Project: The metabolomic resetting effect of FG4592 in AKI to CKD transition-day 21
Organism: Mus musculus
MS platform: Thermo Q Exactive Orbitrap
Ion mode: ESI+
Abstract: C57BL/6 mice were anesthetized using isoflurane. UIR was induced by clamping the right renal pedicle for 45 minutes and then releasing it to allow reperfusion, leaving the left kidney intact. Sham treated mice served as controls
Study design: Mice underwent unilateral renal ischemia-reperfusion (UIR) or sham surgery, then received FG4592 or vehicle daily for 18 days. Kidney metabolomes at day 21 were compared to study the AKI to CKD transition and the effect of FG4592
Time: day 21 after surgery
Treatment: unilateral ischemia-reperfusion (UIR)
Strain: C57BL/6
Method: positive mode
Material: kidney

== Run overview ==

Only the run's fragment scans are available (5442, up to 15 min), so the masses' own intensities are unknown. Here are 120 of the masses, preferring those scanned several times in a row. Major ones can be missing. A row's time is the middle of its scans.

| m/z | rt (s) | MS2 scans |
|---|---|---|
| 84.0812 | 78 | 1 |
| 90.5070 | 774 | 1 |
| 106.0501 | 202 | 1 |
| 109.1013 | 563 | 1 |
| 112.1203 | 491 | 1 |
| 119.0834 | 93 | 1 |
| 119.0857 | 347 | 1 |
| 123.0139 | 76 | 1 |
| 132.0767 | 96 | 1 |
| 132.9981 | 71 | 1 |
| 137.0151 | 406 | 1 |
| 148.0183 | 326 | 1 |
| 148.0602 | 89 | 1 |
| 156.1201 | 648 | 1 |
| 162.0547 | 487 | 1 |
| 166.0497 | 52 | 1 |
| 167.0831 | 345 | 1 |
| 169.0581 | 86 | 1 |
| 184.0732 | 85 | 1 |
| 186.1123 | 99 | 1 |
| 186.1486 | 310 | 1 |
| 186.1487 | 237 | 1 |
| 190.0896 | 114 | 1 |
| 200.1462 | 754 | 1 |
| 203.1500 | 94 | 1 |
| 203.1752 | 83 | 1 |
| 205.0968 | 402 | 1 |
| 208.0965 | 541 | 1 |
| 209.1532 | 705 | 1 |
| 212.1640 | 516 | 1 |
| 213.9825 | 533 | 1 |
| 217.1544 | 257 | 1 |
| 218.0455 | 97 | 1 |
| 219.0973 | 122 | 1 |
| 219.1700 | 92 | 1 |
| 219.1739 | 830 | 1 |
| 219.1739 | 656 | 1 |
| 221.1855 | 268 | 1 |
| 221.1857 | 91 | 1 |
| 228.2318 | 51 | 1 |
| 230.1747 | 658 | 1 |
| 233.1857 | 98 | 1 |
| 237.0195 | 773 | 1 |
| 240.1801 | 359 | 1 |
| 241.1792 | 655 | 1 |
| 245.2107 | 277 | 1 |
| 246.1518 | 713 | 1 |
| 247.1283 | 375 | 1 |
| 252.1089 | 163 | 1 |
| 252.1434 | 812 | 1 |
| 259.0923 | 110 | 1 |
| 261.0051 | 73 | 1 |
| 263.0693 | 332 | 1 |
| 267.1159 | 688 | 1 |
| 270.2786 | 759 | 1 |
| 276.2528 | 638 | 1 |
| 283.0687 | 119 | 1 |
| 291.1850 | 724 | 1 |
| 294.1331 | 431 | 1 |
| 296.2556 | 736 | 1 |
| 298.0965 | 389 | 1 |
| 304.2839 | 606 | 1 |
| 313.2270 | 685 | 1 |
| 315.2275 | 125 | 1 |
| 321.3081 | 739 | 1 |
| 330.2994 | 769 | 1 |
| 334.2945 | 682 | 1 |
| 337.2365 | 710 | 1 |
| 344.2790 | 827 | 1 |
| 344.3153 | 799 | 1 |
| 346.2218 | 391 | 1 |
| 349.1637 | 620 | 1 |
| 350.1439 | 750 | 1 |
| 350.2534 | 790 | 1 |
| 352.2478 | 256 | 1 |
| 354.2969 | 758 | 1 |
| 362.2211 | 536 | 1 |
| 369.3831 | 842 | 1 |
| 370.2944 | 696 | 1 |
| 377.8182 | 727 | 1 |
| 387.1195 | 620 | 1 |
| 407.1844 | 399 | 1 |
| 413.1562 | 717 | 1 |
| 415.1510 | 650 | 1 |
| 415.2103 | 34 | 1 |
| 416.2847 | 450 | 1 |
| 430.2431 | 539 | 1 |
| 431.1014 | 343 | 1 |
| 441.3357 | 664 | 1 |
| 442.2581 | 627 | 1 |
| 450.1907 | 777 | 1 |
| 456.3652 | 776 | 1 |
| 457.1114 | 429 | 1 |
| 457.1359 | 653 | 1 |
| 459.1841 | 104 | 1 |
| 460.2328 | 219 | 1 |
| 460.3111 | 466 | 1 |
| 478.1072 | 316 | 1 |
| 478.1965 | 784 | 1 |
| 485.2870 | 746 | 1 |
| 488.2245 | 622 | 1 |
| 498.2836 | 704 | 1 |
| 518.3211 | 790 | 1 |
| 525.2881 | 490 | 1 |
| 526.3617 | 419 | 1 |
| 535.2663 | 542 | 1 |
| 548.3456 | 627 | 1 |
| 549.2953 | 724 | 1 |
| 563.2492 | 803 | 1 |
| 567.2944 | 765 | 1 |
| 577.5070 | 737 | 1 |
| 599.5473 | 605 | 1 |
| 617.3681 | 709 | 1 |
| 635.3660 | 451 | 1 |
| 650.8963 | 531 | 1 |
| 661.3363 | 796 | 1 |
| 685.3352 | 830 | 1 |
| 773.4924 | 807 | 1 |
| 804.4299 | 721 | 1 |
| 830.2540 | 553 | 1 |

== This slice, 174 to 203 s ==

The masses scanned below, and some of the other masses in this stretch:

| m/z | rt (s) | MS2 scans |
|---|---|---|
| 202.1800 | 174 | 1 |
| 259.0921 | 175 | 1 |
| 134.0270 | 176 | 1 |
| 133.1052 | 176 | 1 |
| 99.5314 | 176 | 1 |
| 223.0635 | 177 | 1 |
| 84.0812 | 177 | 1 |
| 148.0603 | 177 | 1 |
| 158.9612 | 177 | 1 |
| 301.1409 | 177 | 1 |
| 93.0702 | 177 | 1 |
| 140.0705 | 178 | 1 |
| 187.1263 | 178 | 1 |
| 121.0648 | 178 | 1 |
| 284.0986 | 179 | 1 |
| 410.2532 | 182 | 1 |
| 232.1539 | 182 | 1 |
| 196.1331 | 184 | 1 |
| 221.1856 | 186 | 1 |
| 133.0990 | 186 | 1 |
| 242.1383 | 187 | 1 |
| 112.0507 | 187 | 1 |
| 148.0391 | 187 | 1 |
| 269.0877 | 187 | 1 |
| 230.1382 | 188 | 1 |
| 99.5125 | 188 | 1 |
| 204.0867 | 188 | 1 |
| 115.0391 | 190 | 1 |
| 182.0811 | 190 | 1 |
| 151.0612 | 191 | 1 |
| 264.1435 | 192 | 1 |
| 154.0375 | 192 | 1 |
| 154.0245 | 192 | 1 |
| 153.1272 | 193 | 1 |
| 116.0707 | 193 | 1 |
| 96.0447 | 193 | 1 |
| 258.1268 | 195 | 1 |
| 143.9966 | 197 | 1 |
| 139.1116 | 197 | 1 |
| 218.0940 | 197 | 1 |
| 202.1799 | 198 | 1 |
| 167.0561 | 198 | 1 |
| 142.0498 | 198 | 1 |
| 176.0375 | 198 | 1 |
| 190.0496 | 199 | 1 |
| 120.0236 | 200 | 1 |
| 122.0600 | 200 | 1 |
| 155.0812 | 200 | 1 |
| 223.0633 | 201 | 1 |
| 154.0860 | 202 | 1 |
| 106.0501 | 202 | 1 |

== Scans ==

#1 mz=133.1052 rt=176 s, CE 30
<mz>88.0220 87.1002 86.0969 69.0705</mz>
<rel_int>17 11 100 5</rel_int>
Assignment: [M+H]+ of C6H13NO2; a weak lead is Leucine, CC(C)CC(N)C(=O)O or something close to it. Class: Carboxylic acids and derivatives. What was isolated is the M+1 isotope of that ion. The spectrum may be mixed.

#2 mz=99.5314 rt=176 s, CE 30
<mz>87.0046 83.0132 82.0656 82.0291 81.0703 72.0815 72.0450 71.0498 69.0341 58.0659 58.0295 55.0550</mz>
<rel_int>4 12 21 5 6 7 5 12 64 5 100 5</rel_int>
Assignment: No formula scored well. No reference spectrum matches. The spectrum may be mixed.

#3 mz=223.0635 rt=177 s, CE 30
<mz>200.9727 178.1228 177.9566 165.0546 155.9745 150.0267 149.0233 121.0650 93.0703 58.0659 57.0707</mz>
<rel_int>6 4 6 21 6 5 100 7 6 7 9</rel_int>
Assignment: Fragments with one fitting formula: 121.0650 C8H9O+, 93.0703 C7H9+. No formula scored well. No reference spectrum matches. The spectrum may be mixed.

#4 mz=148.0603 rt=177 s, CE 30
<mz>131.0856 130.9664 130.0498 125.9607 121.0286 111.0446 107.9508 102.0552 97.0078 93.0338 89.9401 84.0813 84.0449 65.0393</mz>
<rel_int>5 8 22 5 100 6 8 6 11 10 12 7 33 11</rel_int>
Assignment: The ion is C5H10NO4+. Some main peaks are unassigned, so the spectrum may be mixed. The spectrum may be mixed.

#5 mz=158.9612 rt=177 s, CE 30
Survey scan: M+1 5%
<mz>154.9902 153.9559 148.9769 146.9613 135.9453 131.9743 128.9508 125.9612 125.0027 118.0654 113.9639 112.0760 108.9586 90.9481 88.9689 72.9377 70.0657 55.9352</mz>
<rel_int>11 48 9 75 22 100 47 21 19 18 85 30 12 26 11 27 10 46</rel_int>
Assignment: Reads as inorganic or metal-containing ion.

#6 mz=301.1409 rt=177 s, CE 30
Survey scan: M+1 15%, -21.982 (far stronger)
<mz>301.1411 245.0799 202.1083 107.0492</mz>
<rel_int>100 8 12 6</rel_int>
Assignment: Tentative composition C16H22NaO4+. A better scan would help confirm this.
Peak assignments:
107.0492 = C7H7O+
245.0799 = C12H14NaO4+
301.1411 = C16H22NaO4+ (precursor)
Candidates for C16H22O4 [M+Na]+, with the chance of each:
0.21 ditert-butyl benzene-1,4-dicarboxylate, CC(C)(C)OC(=O)c1ccc(C(=O)OC(C)(C)C)cc1
0.04 ditert-butyl benzene-1,3-dicarboxylate, CC(C)(C)OC(=O)c1cccc(C(=O)OC(C)(C)C)c1
0.75 not listed

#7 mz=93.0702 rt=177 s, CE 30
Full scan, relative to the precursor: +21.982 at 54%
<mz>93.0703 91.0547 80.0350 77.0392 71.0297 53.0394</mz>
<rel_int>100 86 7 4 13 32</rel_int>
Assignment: The ion is C7H9+.

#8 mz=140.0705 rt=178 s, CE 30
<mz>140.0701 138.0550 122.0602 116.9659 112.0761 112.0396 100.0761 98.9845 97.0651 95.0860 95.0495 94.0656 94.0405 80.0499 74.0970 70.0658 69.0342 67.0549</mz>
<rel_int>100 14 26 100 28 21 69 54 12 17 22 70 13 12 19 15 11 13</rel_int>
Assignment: The ion is C7H10NO2+. The spectrum may be mixed.
Peak assignments:
67.0549 = C5H7+
69.0342 = C4H5O+
70.0658 = C4H8N+
80.0499 = C5H6N+
94.0656 = C6H8N+
95.0495 = C6H7O+
97.0651 = C6H9O+
112.0396 = C5H6NO2+
112.0761 = C6H10NO+
122.0602 = C7H8NO+
140.0701 = C7H10NO2+ (precursor)

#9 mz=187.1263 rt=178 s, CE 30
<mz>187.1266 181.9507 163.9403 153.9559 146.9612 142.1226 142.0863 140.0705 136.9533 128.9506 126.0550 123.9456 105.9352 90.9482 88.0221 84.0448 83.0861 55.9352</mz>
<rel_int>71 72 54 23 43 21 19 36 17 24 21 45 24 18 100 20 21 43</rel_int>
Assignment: Tentative composition C9H19N2S+. The call may need more than this one scan. Some main peaks are unassigned, so the spectrum may be mixed. The spectrum may be mixed.

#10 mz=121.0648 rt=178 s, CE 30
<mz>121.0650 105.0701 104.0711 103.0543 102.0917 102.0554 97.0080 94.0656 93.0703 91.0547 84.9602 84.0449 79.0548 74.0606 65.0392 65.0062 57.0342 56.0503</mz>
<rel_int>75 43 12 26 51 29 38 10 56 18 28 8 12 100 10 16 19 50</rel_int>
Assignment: Tentative composition C8H9O+. The call may need more than this one scan. The spectrum may be mixed.

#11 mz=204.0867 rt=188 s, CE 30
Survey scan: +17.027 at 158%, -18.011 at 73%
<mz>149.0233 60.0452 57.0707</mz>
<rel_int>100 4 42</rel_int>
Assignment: Tentative composition C8H14NO5+. This ion alone may not settle the call. Some main peaks are unassigned, so the spectrum may be mixed.

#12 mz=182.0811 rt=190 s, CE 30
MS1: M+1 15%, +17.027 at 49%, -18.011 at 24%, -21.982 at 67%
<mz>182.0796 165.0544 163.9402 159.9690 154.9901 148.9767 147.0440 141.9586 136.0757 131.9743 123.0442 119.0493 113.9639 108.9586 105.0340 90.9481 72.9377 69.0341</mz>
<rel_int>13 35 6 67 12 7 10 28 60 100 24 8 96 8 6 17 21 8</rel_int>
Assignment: The ion is C9H12NO3+. Some main peaks are unassigned, so the spectrum may be mixed.

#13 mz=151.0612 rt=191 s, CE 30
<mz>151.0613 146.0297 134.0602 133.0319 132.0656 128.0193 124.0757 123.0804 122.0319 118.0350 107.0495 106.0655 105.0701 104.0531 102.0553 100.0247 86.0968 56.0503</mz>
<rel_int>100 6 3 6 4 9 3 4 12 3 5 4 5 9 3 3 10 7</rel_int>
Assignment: Tentative composition C5H12NO2S+. What was isolated is the M+1 isotope of that ion. The spectrum may be mixed.

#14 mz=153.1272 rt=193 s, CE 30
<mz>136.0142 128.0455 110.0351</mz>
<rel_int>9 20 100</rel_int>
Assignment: The ion is C10H17O+. A better scan would help confirm this. The spectrum may be mixed.

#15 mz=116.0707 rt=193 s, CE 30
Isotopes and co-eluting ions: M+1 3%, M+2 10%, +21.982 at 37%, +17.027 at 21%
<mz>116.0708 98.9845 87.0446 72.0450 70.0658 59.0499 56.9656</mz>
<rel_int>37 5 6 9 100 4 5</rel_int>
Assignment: Likely Proline, O=C(O)C1CCCN1 (C5H9NO2, [M+H]+). Class: Carboxylic acids and derivatives.
Peak assignments:
59.0499 = C3H7O+
70.0658 = C4H8N+ pyrrolinium (proline/pyrrolidine immonium)
72.0450 = C3H6NO+
87.0446 = C4H7O2+
116.0708 = C5H10NO2+ (precursor)
Candidates for C5H9NO2 [M+H]+, with the chance of each:
0.81 Proline, O=C(O)C1CCCN1
0.19 not listed

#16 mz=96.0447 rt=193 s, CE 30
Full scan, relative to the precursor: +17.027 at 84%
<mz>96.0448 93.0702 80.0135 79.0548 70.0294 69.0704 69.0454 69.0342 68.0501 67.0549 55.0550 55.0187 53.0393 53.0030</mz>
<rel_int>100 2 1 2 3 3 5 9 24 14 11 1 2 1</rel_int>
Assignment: Tentative composition C5H6NO+.
Peak assignments:
53.0030 = C3HO+
53.0393 = C4H5+
55.0187 = C3H3O+
68.0501 = C4H6N+
69.0342 = C4H5O+
70.0294 = C3H4NO+
80.0135 = C4H2NO+
96.0448 = C5H6NO+ (precursor)

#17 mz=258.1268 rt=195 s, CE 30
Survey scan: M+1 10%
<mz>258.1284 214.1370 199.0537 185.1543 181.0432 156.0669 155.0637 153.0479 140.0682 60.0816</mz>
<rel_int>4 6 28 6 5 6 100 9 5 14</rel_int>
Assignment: Tentative composition C11H20N3O2S+.
Peak assignments:
60.0816 = C3H10N+
153.0479 = C7H9N2S+
155.0637 = C7H11N2S+
181.0432 = C8H9N2OS+
199.0537 = C8H11N2O2S+
214.1370 = C10H20N3S+
258.1284 = C11H20N3O2S+ (precursor)

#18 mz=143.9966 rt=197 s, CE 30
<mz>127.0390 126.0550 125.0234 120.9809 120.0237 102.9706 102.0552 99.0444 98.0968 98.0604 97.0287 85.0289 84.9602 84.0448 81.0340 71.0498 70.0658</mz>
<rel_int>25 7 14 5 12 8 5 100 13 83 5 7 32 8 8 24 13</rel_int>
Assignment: Fragments with one fitting formula: 81.0340 C5H5O+. No formula scored well. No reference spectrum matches. The spectrum may be mixed.

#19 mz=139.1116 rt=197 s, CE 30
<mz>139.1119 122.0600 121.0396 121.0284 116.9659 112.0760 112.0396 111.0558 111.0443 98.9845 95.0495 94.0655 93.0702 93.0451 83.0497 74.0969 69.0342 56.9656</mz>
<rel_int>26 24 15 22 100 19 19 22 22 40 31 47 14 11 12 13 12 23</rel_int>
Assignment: Tentative composition C9H15O+. Some main peaks are unassigned, so the spectrum may be mixed. The spectrum may be mixed.

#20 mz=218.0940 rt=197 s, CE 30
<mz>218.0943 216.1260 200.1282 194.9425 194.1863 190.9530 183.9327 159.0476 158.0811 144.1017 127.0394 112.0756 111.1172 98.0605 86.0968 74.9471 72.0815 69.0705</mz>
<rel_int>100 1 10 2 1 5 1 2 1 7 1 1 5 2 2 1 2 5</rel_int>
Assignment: Fragments with one fitting formula: 112.0756 C6H10NO+, 111.1172 C8H15+, 98.0605 C5H8NO+, 86.0968 C5H12N+, 72.0815 C4H10N+, 69.0705 C5H9+. Commonly read as 86.0968 (leucine or isoleucine immonium), though other structures fit. No formula scored well. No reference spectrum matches.

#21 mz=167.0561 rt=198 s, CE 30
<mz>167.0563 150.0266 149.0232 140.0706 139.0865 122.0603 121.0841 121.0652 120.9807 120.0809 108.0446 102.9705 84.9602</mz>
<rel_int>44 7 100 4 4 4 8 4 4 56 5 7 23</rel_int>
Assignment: C6H7N4O2+; most likely C6H6N4O2 as [M+H]+. No structure assigned. The spectrum may be mixed.
Candidates for C6H6N4O2 [M+H]+, with the chance of each:
0.05 9-Methylxanthine, Cn1cnc2c(=O)[nH]c(=O)[nH]c21
0.05 3-Methylxanthine, Cn1c(=O)[nH]c(=O)c2[nH]cnc21
0.04 7-methylxanthine, Cn1cnc2nc(O)nc(O)c21
0.86 not listed

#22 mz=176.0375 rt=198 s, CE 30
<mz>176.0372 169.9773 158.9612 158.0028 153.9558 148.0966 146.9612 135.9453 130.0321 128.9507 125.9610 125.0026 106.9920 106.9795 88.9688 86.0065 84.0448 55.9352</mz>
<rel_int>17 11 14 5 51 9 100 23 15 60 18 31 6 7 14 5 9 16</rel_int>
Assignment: Tentative composition C6H10NO3S+. The call may need more than this one scan. Some main peaks are unassigned, so the spectrum may be mixed. The spectrum may be mixed.

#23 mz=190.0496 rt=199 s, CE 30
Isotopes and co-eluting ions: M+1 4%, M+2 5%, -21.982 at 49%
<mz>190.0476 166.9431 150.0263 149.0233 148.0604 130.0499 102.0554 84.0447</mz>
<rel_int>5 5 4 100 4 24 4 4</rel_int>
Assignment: Tentative composition C10H8NO3+.
Peak assignments:
149.0233 = C8H5O3+

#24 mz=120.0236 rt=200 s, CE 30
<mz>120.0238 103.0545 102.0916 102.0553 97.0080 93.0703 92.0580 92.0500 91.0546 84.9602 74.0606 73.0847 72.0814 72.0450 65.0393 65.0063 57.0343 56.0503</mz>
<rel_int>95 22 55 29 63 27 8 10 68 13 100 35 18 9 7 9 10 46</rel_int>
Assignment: No formula scored well. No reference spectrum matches. The spectrum may be mixed.

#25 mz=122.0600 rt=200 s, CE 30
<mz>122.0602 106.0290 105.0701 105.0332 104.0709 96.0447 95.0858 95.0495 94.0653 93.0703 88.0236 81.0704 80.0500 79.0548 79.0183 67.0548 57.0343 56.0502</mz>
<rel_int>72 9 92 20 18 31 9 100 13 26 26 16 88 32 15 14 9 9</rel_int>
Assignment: Tentative composition C7H8NO+. The spectrum may be mixed.
Peak assignments:
56.0502 = C3H6N+
57.0343 = C3H5O+
67.0548 = C5H7+
79.0183 = C5H3O+
79.0548 = C6H7+
80.0500 = C5H6N+
94.0653 = C6H8N+
95.0495 = C6H7O+
96.0447 = C5H6NO+
105.0332 = C7H5O+
106.0290 = C6H4NO+
122.0602 = C7H8NO+ (precursor)

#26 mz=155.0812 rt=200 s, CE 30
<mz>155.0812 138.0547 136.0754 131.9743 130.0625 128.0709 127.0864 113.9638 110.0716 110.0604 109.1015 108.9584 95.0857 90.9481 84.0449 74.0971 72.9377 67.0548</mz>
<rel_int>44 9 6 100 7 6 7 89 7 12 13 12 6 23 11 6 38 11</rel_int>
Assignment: Tentative composition C7H11N2O2+. This ion alone may not settle the call. Some main peaks are unassigned, so the spectrum may be mixed. The spectrum may be mixed.

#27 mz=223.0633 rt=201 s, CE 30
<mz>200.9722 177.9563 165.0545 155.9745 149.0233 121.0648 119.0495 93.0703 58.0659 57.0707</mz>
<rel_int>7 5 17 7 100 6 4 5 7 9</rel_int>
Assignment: Fragments with one fitting formula: 121.0648 C8H9O+. No formula scored well. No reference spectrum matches. The spectrum may be mixed.

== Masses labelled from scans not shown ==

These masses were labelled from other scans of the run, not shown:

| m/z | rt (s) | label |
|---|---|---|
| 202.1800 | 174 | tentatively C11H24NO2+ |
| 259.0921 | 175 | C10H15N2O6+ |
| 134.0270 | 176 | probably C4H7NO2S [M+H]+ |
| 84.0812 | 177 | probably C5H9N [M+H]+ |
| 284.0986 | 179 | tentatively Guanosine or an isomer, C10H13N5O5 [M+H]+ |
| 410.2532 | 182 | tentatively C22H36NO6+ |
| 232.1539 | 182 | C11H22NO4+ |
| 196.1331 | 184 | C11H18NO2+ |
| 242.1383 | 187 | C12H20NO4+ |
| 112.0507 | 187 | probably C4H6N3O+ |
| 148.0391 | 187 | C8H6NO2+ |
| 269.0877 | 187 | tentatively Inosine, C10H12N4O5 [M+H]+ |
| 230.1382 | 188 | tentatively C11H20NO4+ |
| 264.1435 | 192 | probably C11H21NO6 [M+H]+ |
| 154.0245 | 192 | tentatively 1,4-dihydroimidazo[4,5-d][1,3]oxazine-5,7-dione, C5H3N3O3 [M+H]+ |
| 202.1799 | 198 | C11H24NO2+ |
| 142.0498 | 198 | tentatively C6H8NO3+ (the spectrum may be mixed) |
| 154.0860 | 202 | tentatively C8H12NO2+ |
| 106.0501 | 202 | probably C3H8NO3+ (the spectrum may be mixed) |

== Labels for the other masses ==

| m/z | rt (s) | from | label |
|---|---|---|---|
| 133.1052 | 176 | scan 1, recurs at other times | perhaps an isotope peak of C6H14NO2+ (perhaps background, or a peak's tail) |
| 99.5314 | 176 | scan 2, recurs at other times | unassigned (perhaps background, or a peak's tail) |
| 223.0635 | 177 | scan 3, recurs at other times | unassigned (perhaps background, or a peak's tail) |
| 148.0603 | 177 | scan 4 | probably C5H10NO4+ (the spectrum may be mixed) |
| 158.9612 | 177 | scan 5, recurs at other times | probably an inorganic or metal-containing ion (perhaps background, or a peak's tail) |
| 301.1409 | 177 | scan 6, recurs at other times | tentatively C16H22NaO4+ (perhaps background, or a peak's tail) |
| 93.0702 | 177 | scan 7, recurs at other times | probably C7H9+ (perhaps background, or a peak's tail) |
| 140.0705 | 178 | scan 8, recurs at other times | C7H10NO2+ (the spectrum may be mixed) (perhaps background, or a peak's tail) |
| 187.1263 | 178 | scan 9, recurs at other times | tentatively C9H19N2S+ (the spectrum may be mixed) (perhaps background, or a peak's tail) |
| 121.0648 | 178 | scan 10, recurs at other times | tentatively C8H9O+ (the spectrum may be mixed) (perhaps background, or a peak's tail) |
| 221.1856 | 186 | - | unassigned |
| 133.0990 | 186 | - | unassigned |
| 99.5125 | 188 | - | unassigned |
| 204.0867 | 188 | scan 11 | tentatively C8H14NO5+ (the spectrum may be mixed) |
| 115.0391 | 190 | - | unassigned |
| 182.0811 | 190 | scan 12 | probably C9H12NO3+ (the spectrum may be mixed) |
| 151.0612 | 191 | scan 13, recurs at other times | perhaps an isotope peak of C5H12NO2S+ (perhaps background, or a peak's tail) |
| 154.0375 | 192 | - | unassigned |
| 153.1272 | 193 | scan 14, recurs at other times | probably C10H17O+ (the spectrum may be mixed) (perhaps background, or a peak's tail) |
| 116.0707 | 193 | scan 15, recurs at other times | likely Proline, C5H9NO2 [M+H]+ (perhaps background, or a peak's tail) |
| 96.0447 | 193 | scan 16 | tentatively C5H6NO+ |
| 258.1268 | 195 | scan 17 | tentatively C11H20N3O2S+ |
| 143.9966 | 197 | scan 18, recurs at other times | unassigned (perhaps background, or a peak's tail) |
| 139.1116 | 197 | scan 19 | tentatively C9H15O+ (the spectrum may be mixed) |
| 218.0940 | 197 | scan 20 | unassigned |
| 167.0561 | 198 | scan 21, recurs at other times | probably C6H6N4O2 [M+H]+ (the spectrum may be mixed) (perhaps background, or a peak's tail) |
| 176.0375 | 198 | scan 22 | tentatively C6H10NO3S+ (the spectrum may be mixed) |
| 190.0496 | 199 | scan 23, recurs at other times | tentatively C10H8NO3+ (perhaps background, or a peak's tail) |
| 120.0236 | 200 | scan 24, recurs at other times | unassigned (perhaps background, or a peak's tail) |
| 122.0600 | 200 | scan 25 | tentatively C7H8NO+ (the spectrum may be mixed) |
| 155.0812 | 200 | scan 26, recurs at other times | tentatively C7H11N2O2+ (the spectrum may be mixed) (perhaps background, or a peak's tail) |
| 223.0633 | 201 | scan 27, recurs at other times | unassigned (perhaps background, or a peak's tail) |